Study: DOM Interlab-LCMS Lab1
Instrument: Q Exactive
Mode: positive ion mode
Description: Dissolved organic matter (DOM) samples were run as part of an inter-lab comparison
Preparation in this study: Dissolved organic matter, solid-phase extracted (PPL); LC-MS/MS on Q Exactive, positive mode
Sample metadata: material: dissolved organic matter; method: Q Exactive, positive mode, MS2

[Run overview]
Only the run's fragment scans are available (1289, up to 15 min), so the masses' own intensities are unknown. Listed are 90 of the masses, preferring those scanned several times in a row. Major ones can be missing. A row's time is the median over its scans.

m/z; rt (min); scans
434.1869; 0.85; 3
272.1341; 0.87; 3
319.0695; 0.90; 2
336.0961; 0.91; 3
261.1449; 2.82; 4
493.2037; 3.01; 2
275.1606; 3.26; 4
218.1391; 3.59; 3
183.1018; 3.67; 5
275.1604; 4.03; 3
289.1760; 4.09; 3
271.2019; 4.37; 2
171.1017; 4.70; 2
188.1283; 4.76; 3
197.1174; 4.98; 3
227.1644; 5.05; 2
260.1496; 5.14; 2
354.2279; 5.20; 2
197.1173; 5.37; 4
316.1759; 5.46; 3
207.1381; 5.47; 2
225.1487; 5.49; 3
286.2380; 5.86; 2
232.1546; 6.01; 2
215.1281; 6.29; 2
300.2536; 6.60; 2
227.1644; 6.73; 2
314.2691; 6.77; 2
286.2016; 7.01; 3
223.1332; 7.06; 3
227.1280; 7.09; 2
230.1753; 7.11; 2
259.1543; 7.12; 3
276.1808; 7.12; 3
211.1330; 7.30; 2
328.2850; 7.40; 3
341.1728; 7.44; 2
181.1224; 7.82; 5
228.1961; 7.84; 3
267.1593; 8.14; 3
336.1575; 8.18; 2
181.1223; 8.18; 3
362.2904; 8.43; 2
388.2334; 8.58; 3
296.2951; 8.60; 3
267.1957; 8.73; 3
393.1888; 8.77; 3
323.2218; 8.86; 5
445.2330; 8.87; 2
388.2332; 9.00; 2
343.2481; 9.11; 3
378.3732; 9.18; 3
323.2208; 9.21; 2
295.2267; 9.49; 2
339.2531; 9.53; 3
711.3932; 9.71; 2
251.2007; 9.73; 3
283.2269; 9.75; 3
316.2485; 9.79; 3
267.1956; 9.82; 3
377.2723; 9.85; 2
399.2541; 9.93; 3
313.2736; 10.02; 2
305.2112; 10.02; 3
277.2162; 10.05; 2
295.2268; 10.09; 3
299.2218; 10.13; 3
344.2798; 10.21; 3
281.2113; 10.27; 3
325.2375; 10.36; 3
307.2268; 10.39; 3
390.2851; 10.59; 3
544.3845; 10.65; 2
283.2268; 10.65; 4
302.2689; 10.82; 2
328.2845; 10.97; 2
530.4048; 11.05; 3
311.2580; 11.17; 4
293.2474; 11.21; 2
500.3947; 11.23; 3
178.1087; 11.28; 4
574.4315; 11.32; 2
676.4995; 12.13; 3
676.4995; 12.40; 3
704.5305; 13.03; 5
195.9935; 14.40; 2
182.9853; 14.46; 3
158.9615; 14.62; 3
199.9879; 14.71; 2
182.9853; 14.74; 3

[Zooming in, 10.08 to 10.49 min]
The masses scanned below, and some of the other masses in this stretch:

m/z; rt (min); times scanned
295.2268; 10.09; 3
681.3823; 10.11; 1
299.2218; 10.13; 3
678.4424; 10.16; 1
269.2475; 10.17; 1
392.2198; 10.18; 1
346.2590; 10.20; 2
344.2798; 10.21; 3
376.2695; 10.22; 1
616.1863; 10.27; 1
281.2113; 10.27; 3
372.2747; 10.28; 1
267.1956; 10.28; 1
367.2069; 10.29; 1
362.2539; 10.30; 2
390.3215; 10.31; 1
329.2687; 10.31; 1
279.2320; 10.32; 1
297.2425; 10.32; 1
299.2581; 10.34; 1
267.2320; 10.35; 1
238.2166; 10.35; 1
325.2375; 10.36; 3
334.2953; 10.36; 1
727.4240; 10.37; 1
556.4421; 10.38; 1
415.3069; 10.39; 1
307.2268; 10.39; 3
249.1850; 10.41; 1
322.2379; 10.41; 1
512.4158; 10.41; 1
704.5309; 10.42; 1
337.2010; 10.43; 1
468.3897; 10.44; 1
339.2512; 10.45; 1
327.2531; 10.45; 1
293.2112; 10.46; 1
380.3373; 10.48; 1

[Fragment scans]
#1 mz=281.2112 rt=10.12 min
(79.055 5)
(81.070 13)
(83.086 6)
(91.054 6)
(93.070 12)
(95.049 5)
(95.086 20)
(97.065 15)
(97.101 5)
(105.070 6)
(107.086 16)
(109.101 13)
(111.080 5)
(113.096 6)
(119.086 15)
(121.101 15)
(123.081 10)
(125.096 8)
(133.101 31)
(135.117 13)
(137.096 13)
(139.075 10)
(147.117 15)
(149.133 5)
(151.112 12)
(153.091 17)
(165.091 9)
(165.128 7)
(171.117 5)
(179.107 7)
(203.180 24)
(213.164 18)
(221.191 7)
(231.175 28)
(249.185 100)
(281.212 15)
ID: Composition C17H29O3+; not identified further. Estimated probability 1.00.
Fragment ions:
  m/z 79.055 C6H7+
  m/z 81.070 C6H9+
  m/z 83.086 C6H11+
  m/z 91.054 C7H7+
  m/z 93.070 C7H9+
  m/z 95.049 C6H7O+
  m/z 95.086 C7H11+
  m/z 97.065 C6H9O+
  m/z 97.101 C7H13+
  m/z 105.070 C8H9+
  m/z 107.086 C8H11+
  m/z 109.101 C8H13+
  m/z 111.080 C7H11O+
  m/z 113.096 C7H13O+
  m/z 119.086 C9H11+
  m/z 123.081 C8H11O+
  m/z 125.096 C8H13O+
  m/z 133.101 C10H13+
  m/z 135.117 C10H15+
  m/z 137.096 C9H13O+
  m/z 139.075 C8H11O2+
  m/z 147.117 C11H15+
  m/z 149.133 C11H17+
  m/z 151.112 C10H15O+
  m/z 153.091 C9H13O2+
  m/z 165.091 C10H13O2+
  m/z 165.128 C11H17O+
  m/z 179.107 C11H15O2+
  m/z 203.180 C15H23+ loss of C2H6O3
  m/z 213.164 C16H21+
  m/z 221.191 C15H25O+ loss of C2H4O2
  m/z 231.175 C16H23O+
  m/z 249.185 C16H25O2+ loss of CH4O
  m/z 281.212 C17H29O3+ (precursor)

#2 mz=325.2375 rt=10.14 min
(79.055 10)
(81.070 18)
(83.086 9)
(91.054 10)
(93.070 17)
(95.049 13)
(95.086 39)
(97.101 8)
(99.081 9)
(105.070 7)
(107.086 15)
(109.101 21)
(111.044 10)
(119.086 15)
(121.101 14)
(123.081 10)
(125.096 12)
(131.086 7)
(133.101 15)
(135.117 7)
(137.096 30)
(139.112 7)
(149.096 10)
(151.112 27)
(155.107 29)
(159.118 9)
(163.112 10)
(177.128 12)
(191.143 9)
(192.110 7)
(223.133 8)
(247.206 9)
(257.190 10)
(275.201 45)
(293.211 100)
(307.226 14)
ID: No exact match. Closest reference: FA 18:2;O3 ([M+H-H2O]+ 311.2217), shifted by +14.0157 (+CH2). That gives C19H33O4+. The link is tentative.
Fragment ions:
  m/z 79.055 C6H7+
  m/z 81.070 C6H9+
  m/z 83.086 C6H11+
  m/z 91.054 C7H7+
  m/z 93.070 C7H9+
  m/z 95.049 C6H7O+
  m/z 95.086 C7H11+
  m/z 97.101 C7H13+
  m/z 105.070 C8H9+
  m/z 107.086 C8H11+
  m/z 109.101 C8H13+
  m/z 119.086 C9H11+
  m/z 123.081 C8H11O+
  m/z 125.096 C8H13O+
  m/z 131.086 C10H11+
  m/z 133.101 C10H13+
  m/z 135.117 C10H15+
  m/z 137.096 C9H13O+
  m/z 139.112 C9H15O+
  m/z 149.096 C10H13O+
  m/z 151.112 C10H15O+
  m/z 159.118 C12H15+
  m/z 163.112 C11H15O+
  m/z 177.128 C12H17O+
  m/z 191.143 C13H19O+
  m/z 257.190 C18H25O+
  m/z 275.201 C18H27O2+
  m/z 293.211 C18H29O3+ loss of CH4O
  m/z 307.226 C19H31O3+ loss of H2O

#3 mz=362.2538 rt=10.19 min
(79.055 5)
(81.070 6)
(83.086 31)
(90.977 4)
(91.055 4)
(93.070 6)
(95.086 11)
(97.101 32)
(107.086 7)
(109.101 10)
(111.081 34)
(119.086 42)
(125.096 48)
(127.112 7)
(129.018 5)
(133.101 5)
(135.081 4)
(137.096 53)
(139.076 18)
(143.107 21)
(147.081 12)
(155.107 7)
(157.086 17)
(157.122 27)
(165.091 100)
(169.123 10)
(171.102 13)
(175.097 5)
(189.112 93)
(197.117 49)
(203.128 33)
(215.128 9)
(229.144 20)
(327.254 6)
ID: Ion C18H36NO6+, likely [M+NH4]+ of C18H32O6; structure open. Estimated probability 0.82.
Fragment ions:
  m/z 79.055 C6H7+
  m/z 81.070 C6H9+
  m/z 83.086 C6H11+
  m/z 91.055 C7H7+
  m/z 93.070 C7H9+
  m/z 95.086 C7H11+
  m/z 97.101 C7H13+
  m/z 107.086 C8H11+
  m/z 109.101 C8H13+
  m/z 111.081 C7H11O+
  m/z 119.086 C9H11+
  m/z 125.096 C8H13O+
  m/z 127.112 C8H15O+
  m/z 129.018 C5H5O4+
  m/z 133.101 C10H13+
  m/z 135.081 C9H11O+
  m/z 137.096 C9H13O+
  m/z 139.076 C8H11O2+
  m/z 143.107 C8H15O2+
  m/z 147.081 C10H11O+
  m/z 155.107 C9H15O2+
  m/z 157.086 C8H13O3+
  m/z 157.122 C9H17O2+
  m/z 165.091 C10H13O2+
  m/z 169.123 C10H17O2+
  m/z 171.102 C9H15O3+
  m/z 175.097 C8H15O4+
  m/z 189.112 C9H17O4+
  m/z 197.117 C11H17O3+
  m/z 203.128 C10H19O4+
  m/z 215.128 C11H19O4+
  m/z 229.144 C12H21O4+

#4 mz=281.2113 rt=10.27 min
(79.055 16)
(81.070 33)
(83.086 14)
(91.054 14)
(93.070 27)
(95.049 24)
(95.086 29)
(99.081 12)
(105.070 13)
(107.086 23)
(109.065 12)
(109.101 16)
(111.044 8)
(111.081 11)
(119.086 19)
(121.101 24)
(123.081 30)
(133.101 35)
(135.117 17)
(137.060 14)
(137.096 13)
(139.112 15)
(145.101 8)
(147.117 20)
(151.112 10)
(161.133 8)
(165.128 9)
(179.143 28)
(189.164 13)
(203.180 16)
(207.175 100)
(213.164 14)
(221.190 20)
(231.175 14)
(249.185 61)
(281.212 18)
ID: Composition C17H29O3+; not identified further. Estimated probability 1.00.
Fragment ions:
  m/z 79.055 C6H7+
  m/z 81.070 C6H9+
  m/z 83.086 C6H11+
  m/z 91.054 C7H7+
  m/z 93.070 C7H9+
  m/z 95.049 C6H7O+
  m/z 95.086 C7H11+
  m/z 99.081 C6H11O+
  m/z 105.070 C8H9+
  m/z 107.086 C8H11+
  m/z 109.065 C7H9O+
  m/z 109.101 C8H13+
  m/z 111.044 C6H7O2+
  m/z 111.081 C7H11O+
  m/z 119.086 C9H11+
  m/z 123.081 C8H11O+
  m/z 133.101 C10H13+
  m/z 135.117 C10H15+
  m/z 137.060 C8H9O2+
  m/z 137.096 C9H13O+
  m/z 139.112 C9H15O+
  m/z 145.101 C11H13+
  m/z 147.117 C11H15+
  m/z 151.112 C10H15O+
  m/z 161.133 C12H17+
  m/z 165.128 C11H17O+
  m/z 179.143 C12H19O+
  m/z 189.164 C14H21+ loss of C3H8O3
  m/z 203.180 C15H23+ loss of C2H6O3
  m/z 207.175 C14H23O+ loss of C3H6O2
  m/z 213.164 C16H21+
  m/z 221.190 C15H25O+ loss of C2H4O2
  m/z 231.175 C16H23O+
  m/z 249.185 C16H25O2+ loss of CH4O
  m/z 281.212 C17H29O3+ (precursor)

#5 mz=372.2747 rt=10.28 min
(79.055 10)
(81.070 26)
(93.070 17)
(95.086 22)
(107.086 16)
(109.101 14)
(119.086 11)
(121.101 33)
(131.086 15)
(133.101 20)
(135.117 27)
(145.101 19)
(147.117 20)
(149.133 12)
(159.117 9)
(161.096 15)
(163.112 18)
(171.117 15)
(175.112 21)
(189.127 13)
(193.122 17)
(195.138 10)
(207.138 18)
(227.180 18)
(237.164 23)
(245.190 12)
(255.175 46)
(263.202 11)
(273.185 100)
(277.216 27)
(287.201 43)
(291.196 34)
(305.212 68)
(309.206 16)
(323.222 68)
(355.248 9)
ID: Ion C20H38NO5+, likely [M+NH4]+ of C20H34O5; structure open. Estimated probability 0.99.
Fragment ions:
  m/z 79.055 C6H7+
  m/z 81.070 C6H9+
  m/z 93.070 C7H9+
  m/z 95.086 C7H11+
  m/z 107.086 C8H11+
  m/z 109.101 C8H13+
  m/z 119.086 C9H11+
  m/z 131.086 C10H11+
  m/z 133.101 C10H13+
  m/z 135.117 C10H15+
  m/z 145.101 C11H13+
  m/z 147.117 C11H15+
  m/z 149.133 C11H17+
  m/z 159.117 C12H15+
  m/z 161.096 C11H13O+
  m/z 163.112 C11H15O+
  m/z 171.117 C13H15+
  m/z 175.112 C12H15O+
  m/z 189.127 C13H17O+
  m/z 193.122 C12H17O2+
  m/z 195.138 C12H19O2+
  m/z 227.180 C17H23+
  m/z 245.190 C17H25O+
  m/z 255.175 C18H23O+
  m/z 263.202 C17H27O2+
  m/z 273.185 C18H25O2+
  m/z 277.216 C18H29O2+
  m/z 287.201 C19H27O2+
  m/z 291.196 C18H27O3+
  m/z 305.212 C19H29O3+
  m/z 309.206 C18H29O4+
  m/z 323.222 C19H31O4+
  m/z 355.248 C20H35O5+ loss of NH3

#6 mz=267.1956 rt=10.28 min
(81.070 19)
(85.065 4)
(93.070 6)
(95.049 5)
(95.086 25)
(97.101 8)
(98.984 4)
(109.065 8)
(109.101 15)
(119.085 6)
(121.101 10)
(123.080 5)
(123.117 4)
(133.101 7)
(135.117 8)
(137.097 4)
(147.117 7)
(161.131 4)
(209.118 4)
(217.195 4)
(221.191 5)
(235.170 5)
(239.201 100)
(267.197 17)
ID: Composition C16H27O3+; not identified further. Estimated probability 0.99.
Fragment ions:
  m/z 81.070 C6H9+
  m/z 85.065 C5H9O+
  m/z 93.070 C7H9+
  m/z 95.049 C6H7O+
  m/z 95.086 C7H11+
  m/z 97.101 C7H13+
  m/z 109.065 C7H9O+
  m/z 109.101 C8H13+
  m/z 119.085 C9H11+
  m/z 123.080 C8H11O+
  m/z 123.117 C9H15+
  m/z 133.101 C10H13+
  m/z 135.117 C10H15+
  m/z 137.097 C9H13O+
  m/z 147.117 C11H15+
  m/z 209.118 C12H17O3+ loss of C4H10
  m/z 221.191 C15H25O+ loss of CH2O2
  m/z 235.170 C15H23O2+ loss of CH4O
  m/z 239.201 C15H27O2+ loss of CO
  m/z 267.197 C16H27O3+ (precursor)

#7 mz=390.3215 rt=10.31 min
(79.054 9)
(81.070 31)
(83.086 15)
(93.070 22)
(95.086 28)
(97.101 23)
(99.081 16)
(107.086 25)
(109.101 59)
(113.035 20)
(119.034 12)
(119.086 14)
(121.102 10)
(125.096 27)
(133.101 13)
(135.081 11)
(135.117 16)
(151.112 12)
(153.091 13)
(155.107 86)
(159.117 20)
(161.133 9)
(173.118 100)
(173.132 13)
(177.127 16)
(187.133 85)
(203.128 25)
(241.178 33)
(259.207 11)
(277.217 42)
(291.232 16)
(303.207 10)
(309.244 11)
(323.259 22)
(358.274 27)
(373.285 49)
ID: Ion C21H44NO5+, likely [M+NH4]+ of C21H40O5; structure open. Estimated probability 0.90. Likely class: Fatty Acyls.
Fragment ions:
  m/z 79.054 C6H7+
  m/z 81.070 C6H9+
  m/z 83.086 C6H11+
  m/z 93.070 C7H9+
  m/z 95.086 C7H11+
  m/z 97.101 C7H13+
  m/z 99.081 C6H11O+
  m/z 107.086 C8H11+
  m/z 109.101 C8H13+
  m/z 119.034 C4H7O4+
  m/z 119.086 C9H11+
  m/z 125.096 C8H13O+
  m/z 133.101 C10H13+
  m/z 135.081 C9H11O+
  m/z 135.117 C10H15+
  m/z 151.112 C10H15O+
  m/z 153.091 C9H13O2+
  m/z 155.107 C9H15O2+
  m/z 159.117 C12H15+
  m/z 161.133 C12H17+
  m/z 173.118 C9H17O3+
  m/z 173.132 C13H17+
  m/z 177.127 C12H17O+
  m/z 187.133 C10H19O3+
  m/z 203.128 C10H19O4+
  m/z 259.207 C18H27O+
  m/z 277.217 C18H29O2+
  m/z 291.232 C19H31O2+
  m/z 323.259 C20H35O3+

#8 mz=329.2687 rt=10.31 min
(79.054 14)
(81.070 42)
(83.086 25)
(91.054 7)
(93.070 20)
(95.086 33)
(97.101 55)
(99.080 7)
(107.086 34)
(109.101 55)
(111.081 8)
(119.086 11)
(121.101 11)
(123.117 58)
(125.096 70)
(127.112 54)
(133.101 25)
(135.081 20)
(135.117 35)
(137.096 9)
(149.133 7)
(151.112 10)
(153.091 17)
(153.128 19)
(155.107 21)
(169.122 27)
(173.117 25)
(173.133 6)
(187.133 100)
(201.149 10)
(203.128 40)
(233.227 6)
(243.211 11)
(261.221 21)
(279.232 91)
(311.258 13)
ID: Ion C19H37O4+, likely [M+H]+ of C19H36O4; structure open. Estimated probability 0.96.
Fragment ions:
  m/z 79.054 C6H7+
  m/z 81.070 C6H9+
  m/z 83.086 C6H11+
  m/z 91.054 C7H7+
  m/z 93.070 C7H9+
  m/z 95.086 C7H11+
  m/z 97.101 C7H13+
  m/z 99.080 C6H11O+
  m/z 107.086 C8H11+
  m/z 109.101 C8H13+
  m/z 111.081 C7H11O+
  m/z 119.086 C9H11+
  m/z 123.117 C9H15+
  m/z 125.096 C8H13O+
  m/z 127.112 C8H15O+
  m/z 133.101 C10H13+
  m/z 135.081 C9H11O+
  m/z 135.117 C10H15+
  m/z 137.096 C9H13O+
  m/z 149.133 C11H17+
  m/z 151.112 C10H15O+
  m/z 153.091 C9H13O2+
  m/z 153.128 C10H17O+
  m/z 155.107 C9H15O2+
  m/z 169.122 C10H17O2+
  m/z 173.117 C9H17O3+
  m/z 173.133 C13H17+
  m/z 187.133 C10H19O3+
  m/z 201.149 C11H21O3+
  m/z 203.128 C10H19O4+
  m/z 233.227 C17H29+
  m/z 243.211 C18H27+
  m/z 261.221 C18H29O+
  m/z 279.232 C18H31O2+
  m/z 311.258 C19H35O3+ loss of H2O

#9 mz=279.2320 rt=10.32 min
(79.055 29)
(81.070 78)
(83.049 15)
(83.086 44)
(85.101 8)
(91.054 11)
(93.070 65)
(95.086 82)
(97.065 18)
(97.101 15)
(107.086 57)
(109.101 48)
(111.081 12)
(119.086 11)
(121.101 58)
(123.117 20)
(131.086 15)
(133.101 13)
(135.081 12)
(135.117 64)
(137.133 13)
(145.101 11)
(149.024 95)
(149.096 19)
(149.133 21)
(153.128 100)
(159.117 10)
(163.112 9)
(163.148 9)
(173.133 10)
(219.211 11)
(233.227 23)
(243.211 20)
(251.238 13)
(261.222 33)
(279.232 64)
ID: Composition C18H31O2+; not identified further. Estimated probability 1.00. Likely class: Fatty Acyls. Possibly formed in the source.
Fragment ions:
  m/z 79.055 C6H7+
  m/z 81.070 C6H9+
  m/z 83.049 C5H7O+
  m/z 83.086 C6H11+
  m/z 85.101 C6H13+
  m/z 91.054 C7H7+
  m/z 93.070 C7H9+
  m/z 95.086 C7H11+
  m/z 97.065 C6H9O+
  m/z 97.101 C7H13+
  m/z 107.086 C8H11+
  m/z 109.101 C8H13+
  m/z 111.081 C7H11O+
  m/z 119.086 C9H11+
  m/z 123.117 C9H15+
  m/z 131.086 C10H11+
  m/z 133.101 C10H13+
  m/z 135.081 C9H11O+
  m/z 135.117 C10H15+
  m/z 137.133 C10H17+
  m/z 145.101 C11H13+
  m/z 149.096 C10H13O+
  m/z 149.133 C11H17+
  m/z 153.128 C10H17O+
  m/z 163.112 C11H15O+
  m/z 163.148 C12H19+
  m/z 219.211 C16H27+ loss of C2H4O2
  m/z 233.227 C17H29+ loss of CH2O2
  m/z 243.211 C18H27+ loss of 2 H2O
  m/z 251.238 C17H31O+ loss of CO
  m/z 261.222 C18H29O+ loss of H2O
  m/z 279.232 C18H31O2+ (precursor)

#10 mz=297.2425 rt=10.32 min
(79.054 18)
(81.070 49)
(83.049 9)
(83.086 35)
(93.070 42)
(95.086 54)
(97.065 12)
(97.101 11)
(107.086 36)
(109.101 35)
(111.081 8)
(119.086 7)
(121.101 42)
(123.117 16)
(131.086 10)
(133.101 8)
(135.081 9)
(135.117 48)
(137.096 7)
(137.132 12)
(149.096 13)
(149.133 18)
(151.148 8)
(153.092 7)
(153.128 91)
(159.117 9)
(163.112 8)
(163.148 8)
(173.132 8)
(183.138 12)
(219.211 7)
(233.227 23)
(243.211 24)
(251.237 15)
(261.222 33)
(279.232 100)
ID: Probably FA 18:2;O, C18H32O3, as [M+H]+. Estimated probability 0.86.
Fragment ions:
  m/z 79.054 C6H7+
  m/z 81.070 C6H9+
  m/z 83.049 C5H7O+
  m/z 83.086 C6H11+
  m/z 93.070 C7H9+
  m/z 95.086 C7H11+
  m/z 97.065 C6H9O+
  m/z 97.101 C7H13+
  m/z 107.086 C8H11+
  m/z 109.101 C8H13+
  m/z 111.081 C7H11O+
  m/z 119.086 C9H11+
  m/z 123.117 C9H15+
  m/z 131.086 C10H11+
  m/z 133.101 C10H13+
  m/z 135.081 C9H11O+
  m/z 135.117 C10H15+
  m/z 137.096 C9H13O+
  m/z 137.132 C10H17+
  m/z 149.096 C10H13O+
  m/z 149.133 C11H17+
  m/z 151.148 C11H19+
  m/z 153.092 C9H13O2+
  m/z 153.128 C10H17O+
  m/z 159.117 C12H15+
  m/z 163.112 C11H15O+
  m/z 163.148 C12H19+
  m/z 183.138 C11H19O2+
  m/z 219.211 C16H27+ loss of C2H6O3
  m/z 233.227 C17H29+ loss of CH2O2 + H2O
  m/z 243.211 C18H27+ loss of 3 H2O
  m/z 251.237 C17H31O+ loss of CH2O2
  m/z 261.222 C18H29O+ loss of 2 H2O
  m/z 279.232 C18H31O2+ loss of H2O

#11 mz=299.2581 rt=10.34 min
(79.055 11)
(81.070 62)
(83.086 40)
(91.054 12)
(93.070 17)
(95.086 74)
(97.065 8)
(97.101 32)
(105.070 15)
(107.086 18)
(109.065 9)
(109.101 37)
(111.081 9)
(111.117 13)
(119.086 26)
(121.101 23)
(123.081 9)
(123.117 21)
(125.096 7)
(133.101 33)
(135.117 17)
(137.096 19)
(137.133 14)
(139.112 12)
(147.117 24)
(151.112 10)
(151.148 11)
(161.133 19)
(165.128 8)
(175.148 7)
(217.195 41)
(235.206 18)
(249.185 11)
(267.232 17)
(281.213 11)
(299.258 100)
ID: Composition C18H35O3+; not identified further. Estimated probability 1.00. Likely class: Fatty Acyls.
Fragment ions:
  m/z 79.055 C6H7+
  m/z 81.070 C6H9+
  m/z 83.086 C6H11+
  m/z 91.054 C7H7+
  m/z 93.070 C7H9+
  m/z 95.086 C7H11+
  m/z 97.065 C6H9O+
  m/z 97.101 C7H13+
  m/z 105.070 C8H9+
  m/z 107.086 C8H11+
  m/z 109.065 C7H9O+
  m/z 109.101 C8H13+
  m/z 111.081 C7H11O+
  m/z 111.117 C8H15+
  m/z 119.086 C9H11+
  m/z 123.081 C8H11O+
  m/z 123.117 C9H15+
  m/z 125.096 C8H13O+
  m/z 133.101 C10H13+
  m/z 135.117 C10H15+
  m/z 137.096 C9H13O+
  m/z 137.133 C10H17+
  m/z 139.112 C9H15O+
  m/z 147.117 C11H15+
  m/z 151.112 C10H15O+
  m/z 151.148 C11H19+
  m/z 161.133 C12H17+
  m/z 217.195 C16H25+
  m/z 235.206 C16H27O+
  m/z 267.232 C17H31O2+ loss of CH4O
  m/z 299.258 C18H35O3+ (precursor)

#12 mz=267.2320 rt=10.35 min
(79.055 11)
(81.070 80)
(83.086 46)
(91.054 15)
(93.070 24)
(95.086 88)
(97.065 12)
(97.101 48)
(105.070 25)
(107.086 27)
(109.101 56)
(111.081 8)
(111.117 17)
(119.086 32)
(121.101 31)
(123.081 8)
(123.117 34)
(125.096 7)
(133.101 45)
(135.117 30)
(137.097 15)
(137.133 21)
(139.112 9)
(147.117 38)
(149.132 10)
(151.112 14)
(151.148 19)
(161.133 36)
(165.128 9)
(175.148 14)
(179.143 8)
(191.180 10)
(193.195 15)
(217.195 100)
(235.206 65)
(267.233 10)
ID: Composition C17H31O2+; not identified further. Estimated probability 1.00.
Fragment ions:
  m/z 79.055 C6H7+
  m/z 81.070 C6H9+
  m/z 83.086 C6H11+
  m/z 91.054 C7H7+
  m/z 93.070 C7H9+
  m/z 95.086 C7H11+
  m/z 97.065 C6H9O+
  m/z 97.101 C7H13+
  m/z 105.070 C8H9+
  m/z 107.086 C8H11+
  m/z 109.101 C8H13+
  m/z 111.081 C7H11O+
  m/z 111.117 C8H15+
  m/z 119.086 C9H11+
  m/z 123.081 C8H11O+
  m/z 123.117 C9H15+
  m/z 125.096 C8H13O+
  m/z 133.101 C10H13+
  m/z 135.117 C10H15+
  m/z 137.097 C9H13O+
  m/z 137.133 C10H17+
  m/z 139.112 C9H15O+
  m/z 149.132 C11H17+
  m/z 151.112 C10H15O+
  m/z 151.148 C11H19+
  m/z 165.128 C11H17O+
  m/z 179.143 C12H19O+ loss of C5H12O
  m/z 191.180 C14H23+ loss of C3H8O2
  m/z 193.195 C14H25+ loss of C3H6O2
  m/z 217.195 C16H25+
  m/z 235.206 C16H27O+ loss of CH4O
  m/z 267.233 C17H31O2+ (precursor)

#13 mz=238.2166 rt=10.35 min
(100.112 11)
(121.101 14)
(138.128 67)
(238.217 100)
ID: Ion C15H28NO+, likely [M+H]+ of C15H27NO; structure open. Estimated probability 0.89.
Fragment ions:
  m/z 100.112 C6H14N+
  m/z 138.128 C9H16N+
  m/z 238.217 C15H28NO+ (precursor)

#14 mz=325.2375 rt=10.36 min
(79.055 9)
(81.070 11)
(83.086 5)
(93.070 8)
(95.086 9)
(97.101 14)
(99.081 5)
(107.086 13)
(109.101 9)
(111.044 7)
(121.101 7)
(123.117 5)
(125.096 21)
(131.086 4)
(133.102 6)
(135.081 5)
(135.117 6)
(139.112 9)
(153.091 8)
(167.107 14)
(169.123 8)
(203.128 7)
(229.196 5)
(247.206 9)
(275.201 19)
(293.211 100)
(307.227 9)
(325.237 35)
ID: Ion C19H33O4+, likely [M+H]+ of C19H32O4; structure open. Estimated probability 0.94. Likely class: Fatty Acyls.
Fragment ions:
  m/z 79.055 C6H7+
  m/z 81.070 C6H9+
  m/z 83.086 C6H11+
  m/z 93.070 C7H9+
  m/z 95.086 C7H11+
  m/z 97.101 C7H13+
  m/z 99.081 C6H11O+
  m/z 107.086 C8H11+
  m/z 109.101 C8H13+
  m/z 111.044 C6H7O2+
  m/z 123.117 C9H15+
  m/z 125.096 C8H13O+
  m/z 131.086 C10H11+
  m/z 133.102 C10H13+
  m/z 135.081 C9H11O+
  m/z 135.117 C10H15+
  m/z 139.112 C9H15O+
  m/z 153.091 C9H13O2+
  m/z 167.107 C10H15O2+
  m/z 169.123 C10H17O2+
  m/z 203.128 C10H19O4+
  m/z 229.196 C17H25+
  m/z 247.206 C17H27O+ loss of C2H6O3
  m/z 275.201 C18H27O2+
  m/z 293.211 C18H29O3+ loss of CH4O
  m/z 307.227 C19H31O3+ loss of H2O
  m/z 325.237 C19H33O4+ (precursor)

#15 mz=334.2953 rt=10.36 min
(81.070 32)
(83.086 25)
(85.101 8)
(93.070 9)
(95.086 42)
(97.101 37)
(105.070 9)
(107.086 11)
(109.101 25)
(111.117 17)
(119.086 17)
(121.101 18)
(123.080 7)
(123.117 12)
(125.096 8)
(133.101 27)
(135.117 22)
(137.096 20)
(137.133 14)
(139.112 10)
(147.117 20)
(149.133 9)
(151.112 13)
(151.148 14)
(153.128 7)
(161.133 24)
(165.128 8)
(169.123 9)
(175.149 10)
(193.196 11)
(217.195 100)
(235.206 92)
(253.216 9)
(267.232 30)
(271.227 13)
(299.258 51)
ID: Tentatively methyl 10-hydroxy-9-methoxyhexadecanoate, CCCCCCC(O)C(CCCCCCCC(=O)OC)OC or a related isomer (C18H36O4, [M+NH4]+). Estimated probability 0.51. Likely class: Fatty Acyls.
Fragment ions:
  m/z 81.070 C6H9+
  m/z 83.086 C6H11+
  m/z 85.101 C6H13+
  m/z 93.070 C7H9+
  m/z 95.086 C7H11+
  m/z 97.101 C7H13+
  m/z 105.070 C8H9+
  m/z 107.086 C8H11+
  m/z 109.101 C8H13+
  m/z 111.117 C8H15+
  m/z 119.086 C9H11+
  m/z 123.080 C8H11O+
  m/z 123.117 C9H15+
  m/z 125.096 C8H13O+
  m/z 133.101 C10H13+
  m/z 135.117 C10H15+
  m/z 137.096 C9H13O+
  m/z 137.133 C10H17+
  m/z 139.112 C9H15O+
  m/z 147.117 C11H15+
  m/z 149.133 C11H17+
  m/z 151.112 C10H15O+
  m/z 151.148 C11H19+
  m/z 153.128 C10H17O+
  m/z 161.133 C12H17+
  m/z 165.128 C11H17O+
  m/z 169.123 C10H17O2+
  m/z 175.149 C13H19+
  m/z 217.195 C16H25+
  m/z 235.206 C16H27O+
  m/z 253.216 C16H29O2+
  m/z 267.232 C17H31O2+
  m/z 271.227 C16H31O3+
  m/z 299.258 C18H35O3+ loss of H2O + NH3
Candidates for C18H36O4 [M+NH4]+, with the chance of each:
  0.27 methyl 10-hydroxy-9-methoxyhexadecanoate, CCCCCCC(O)C(CCCCCCCC(=O)OC)OC
  0.73 something else

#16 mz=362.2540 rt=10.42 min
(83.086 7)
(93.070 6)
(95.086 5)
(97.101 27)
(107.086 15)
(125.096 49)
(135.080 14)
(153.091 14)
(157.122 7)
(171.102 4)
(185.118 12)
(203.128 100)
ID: Ion C18H36NO6+, likely [M+NH4]+ of C18H32O6; structure open. Estimated probability 0.95. Likely class: Fatty Acyls.
Fragment ions:
  m/z 83.086 C6H11+
  m/z 93.070 C7H9+
  m/z 95.086 C7H11+
  m/z 97.101 C7H13+
  m/z 107.086 C8H11+
  m/z 125.096 C8H13O+
  m/z 135.080 C9H11O+
  m/z 153.091 C9H13O2+
  m/z 157.122 C9H17O2+
  m/z 171.102 C9H15O3+
  m/z 185.118 C10H17O3+
  m/z 203.128 C10H19O4+

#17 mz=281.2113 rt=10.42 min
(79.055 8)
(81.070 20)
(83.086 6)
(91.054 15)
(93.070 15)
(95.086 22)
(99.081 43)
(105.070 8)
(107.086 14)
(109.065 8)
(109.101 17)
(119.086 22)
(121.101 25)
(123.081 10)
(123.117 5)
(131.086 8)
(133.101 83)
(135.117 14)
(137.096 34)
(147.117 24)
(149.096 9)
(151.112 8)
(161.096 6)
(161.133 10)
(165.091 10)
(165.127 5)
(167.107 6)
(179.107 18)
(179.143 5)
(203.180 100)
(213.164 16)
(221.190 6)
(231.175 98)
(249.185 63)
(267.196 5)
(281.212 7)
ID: Composition C17H29O3+; not identified further. Estimated probability 1.00.
Fragment ions:
  m/z 79.055 C6H7+
  m/z 81.070 C6H9+
  m/z 83.086 C6H11+
  m/z 91.054 C7H7+
  m/z 93.070 C7H9+
  m/z 95.086 C7H11+
  m/z 99.081 C6H11O+
  m/z 105.070 C8H9+
  m/z 107.086 C8H11+
  m/z 109.065 C7H9O+
  m/z 109.101 C8H13+
  m/z 119.086 C9H11+
  m/z 123.081 C8H11O+
  m/z 123.117 C9H15+
  m/z 131.086 C10H11+
  m/z 133.101 C10H13+
  m/z 135.117 C10H15+
  m/z 137.096 C9H13O+
  m/z 147.117 C11H15+
  m/z 149.096 C10H13O+
  m/z 151.112 C10H15O+
  m/z 161.133 C12H17+
  m/z 165.091 C10H13O2+
  m/z 165.127 C11H17O+
  m/z 167.107 C10H15O2+
  m/z 179.107 C11H15O2+
  m/z 179.143 C12H19O+
  m/z 203.180 C15H23+ loss of C2H6O3
  m/z 213.164 C16H21+
  m/z 221.190 C15H25O+ loss of C2H4O2
  m/z 231.175 C16H23O+
  m/z 249.185 C16H25O2+ loss of CH4O
  m/z 267.196 C16H27O3+ loss of CH2
  m/z 281.212 C17H29O3+ (precursor)

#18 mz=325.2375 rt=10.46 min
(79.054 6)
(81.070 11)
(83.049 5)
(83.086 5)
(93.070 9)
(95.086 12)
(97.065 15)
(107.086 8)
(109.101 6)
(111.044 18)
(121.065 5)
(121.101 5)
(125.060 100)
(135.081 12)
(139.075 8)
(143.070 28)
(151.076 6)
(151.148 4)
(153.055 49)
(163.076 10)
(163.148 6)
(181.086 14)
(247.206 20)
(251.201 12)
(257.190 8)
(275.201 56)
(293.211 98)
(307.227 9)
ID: Ion C19H33O4+, likely [M+H]+ of C19H32O4; structure open. Estimated probability 0.81.
Fragment ions:
  m/z 79.054 C6H7+
  m/z 81.070 C6H9+
  m/z 83.049 C5H7O+
  m/z 83.086 C6H11+
  m/z 93.070 C7H9+
  m/z 95.086 C7H11+
  m/z 97.065 C6H9O+
  m/z 107.086 C8H11+
  m/z 109.101 C8H13+
  m/z 111.044 C6H7O2+
  m/z 121.065 C8H9O+
  m/z 125.060 C7H9O2+
  m/z 135.081 C9H11O+
  m/z 139.075 C8H11O2+
  m/z 143.070 C7H11O3+
  m/z 151.076 C9H11O2+
  m/z 151.148 C11H19+
  m/z 153.055 C8H9O3+
  m/z 163.076 C10H11O2+
  m/z 163.148 C12H19+
  m/z 181.086 C10H13O3+
  m/z 247.206 C17H27O+ loss of C2H6O3
  m/z 251.201 C16H27O2+ loss of C3H6O2
  m/z 257.190 C18H25O+
  m/z 275.201 C18H27O2+
  m/z 293.211 C18H29O3+ loss of CH4O
  m/z 307.227 C19H31O3+ loss of H2O

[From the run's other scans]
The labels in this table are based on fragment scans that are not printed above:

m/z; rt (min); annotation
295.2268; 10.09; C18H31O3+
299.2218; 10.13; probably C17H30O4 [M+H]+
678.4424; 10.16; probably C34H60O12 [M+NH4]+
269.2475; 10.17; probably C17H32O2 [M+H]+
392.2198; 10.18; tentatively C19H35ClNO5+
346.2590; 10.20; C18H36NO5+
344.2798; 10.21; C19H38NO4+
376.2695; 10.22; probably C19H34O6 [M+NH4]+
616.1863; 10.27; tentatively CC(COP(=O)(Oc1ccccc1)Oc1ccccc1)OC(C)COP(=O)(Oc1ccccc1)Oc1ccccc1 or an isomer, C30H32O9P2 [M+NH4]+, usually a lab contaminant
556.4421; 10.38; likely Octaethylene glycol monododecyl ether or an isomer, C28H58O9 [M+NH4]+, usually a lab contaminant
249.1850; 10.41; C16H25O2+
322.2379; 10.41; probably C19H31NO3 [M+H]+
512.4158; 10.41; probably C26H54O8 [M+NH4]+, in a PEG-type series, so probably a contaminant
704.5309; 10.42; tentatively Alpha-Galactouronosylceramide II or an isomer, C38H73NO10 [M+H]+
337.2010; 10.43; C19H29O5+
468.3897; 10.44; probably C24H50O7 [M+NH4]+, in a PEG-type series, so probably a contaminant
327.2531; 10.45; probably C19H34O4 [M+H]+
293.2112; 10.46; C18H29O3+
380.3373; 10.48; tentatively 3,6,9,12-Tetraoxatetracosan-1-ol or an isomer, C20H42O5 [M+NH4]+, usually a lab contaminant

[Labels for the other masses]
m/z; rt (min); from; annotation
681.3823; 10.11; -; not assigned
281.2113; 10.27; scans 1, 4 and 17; C17H29O3+
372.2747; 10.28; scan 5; probably C20H34O5 [M+NH4]+
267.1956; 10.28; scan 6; C16H27O3+
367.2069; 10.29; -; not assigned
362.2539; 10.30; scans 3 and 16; probably C18H32O6 [M+NH4]+
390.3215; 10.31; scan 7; probably C21H40O5 [M+NH4]+
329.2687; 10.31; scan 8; probably C19H36O4 [M+H]+
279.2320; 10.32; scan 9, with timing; probably [M+H-H2O]+ of the molecule that gives 297.2425 (likely FA 18:2;O)
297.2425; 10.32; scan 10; likely FA 18:2;O, C18H32O3 [M+H]+
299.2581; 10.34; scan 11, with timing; probably [M+H-H2O]+ of the molecule that gives 334.2953 (tentatively methyl 10-hydroxy-9-methoxyhexadecanoate or an isomer)
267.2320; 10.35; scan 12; C17H31O2+
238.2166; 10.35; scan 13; probably C15H27NO [M+H]+
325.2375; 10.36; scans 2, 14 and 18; probably C19H32O4 [M+H]+
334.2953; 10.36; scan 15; tentatively methyl 10-hydroxy-9-methoxyhexadecanoate or an isomer, C18H36O4 [M+NH4]+
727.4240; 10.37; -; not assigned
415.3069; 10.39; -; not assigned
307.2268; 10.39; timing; probably [M+H-H2O]+ of the molecule that gives 325.2375 (C19H32O4)
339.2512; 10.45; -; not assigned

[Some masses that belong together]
- At 10.32 min, 2 masses probably come from one molecule, likely FA 18:2;O (C18H32O3): 297.2425 [M+H]+ and 279.2320 [M+H-H2O]+.
- At 10.36 min, 2 masses probably come from one molecule, C19H32O4: 325.2375 [M+H]+ and 307.2268 [M+H-H2O]+.
- At 10.36 min, 2 masses probably come from one molecule, tentatively methyl 10-hydroxy-9-methoxyhexadecanoate or an isomer (C18H36O4): 334.2953 [M+NH4]+ and 299.2581 [M+H-H2O]+.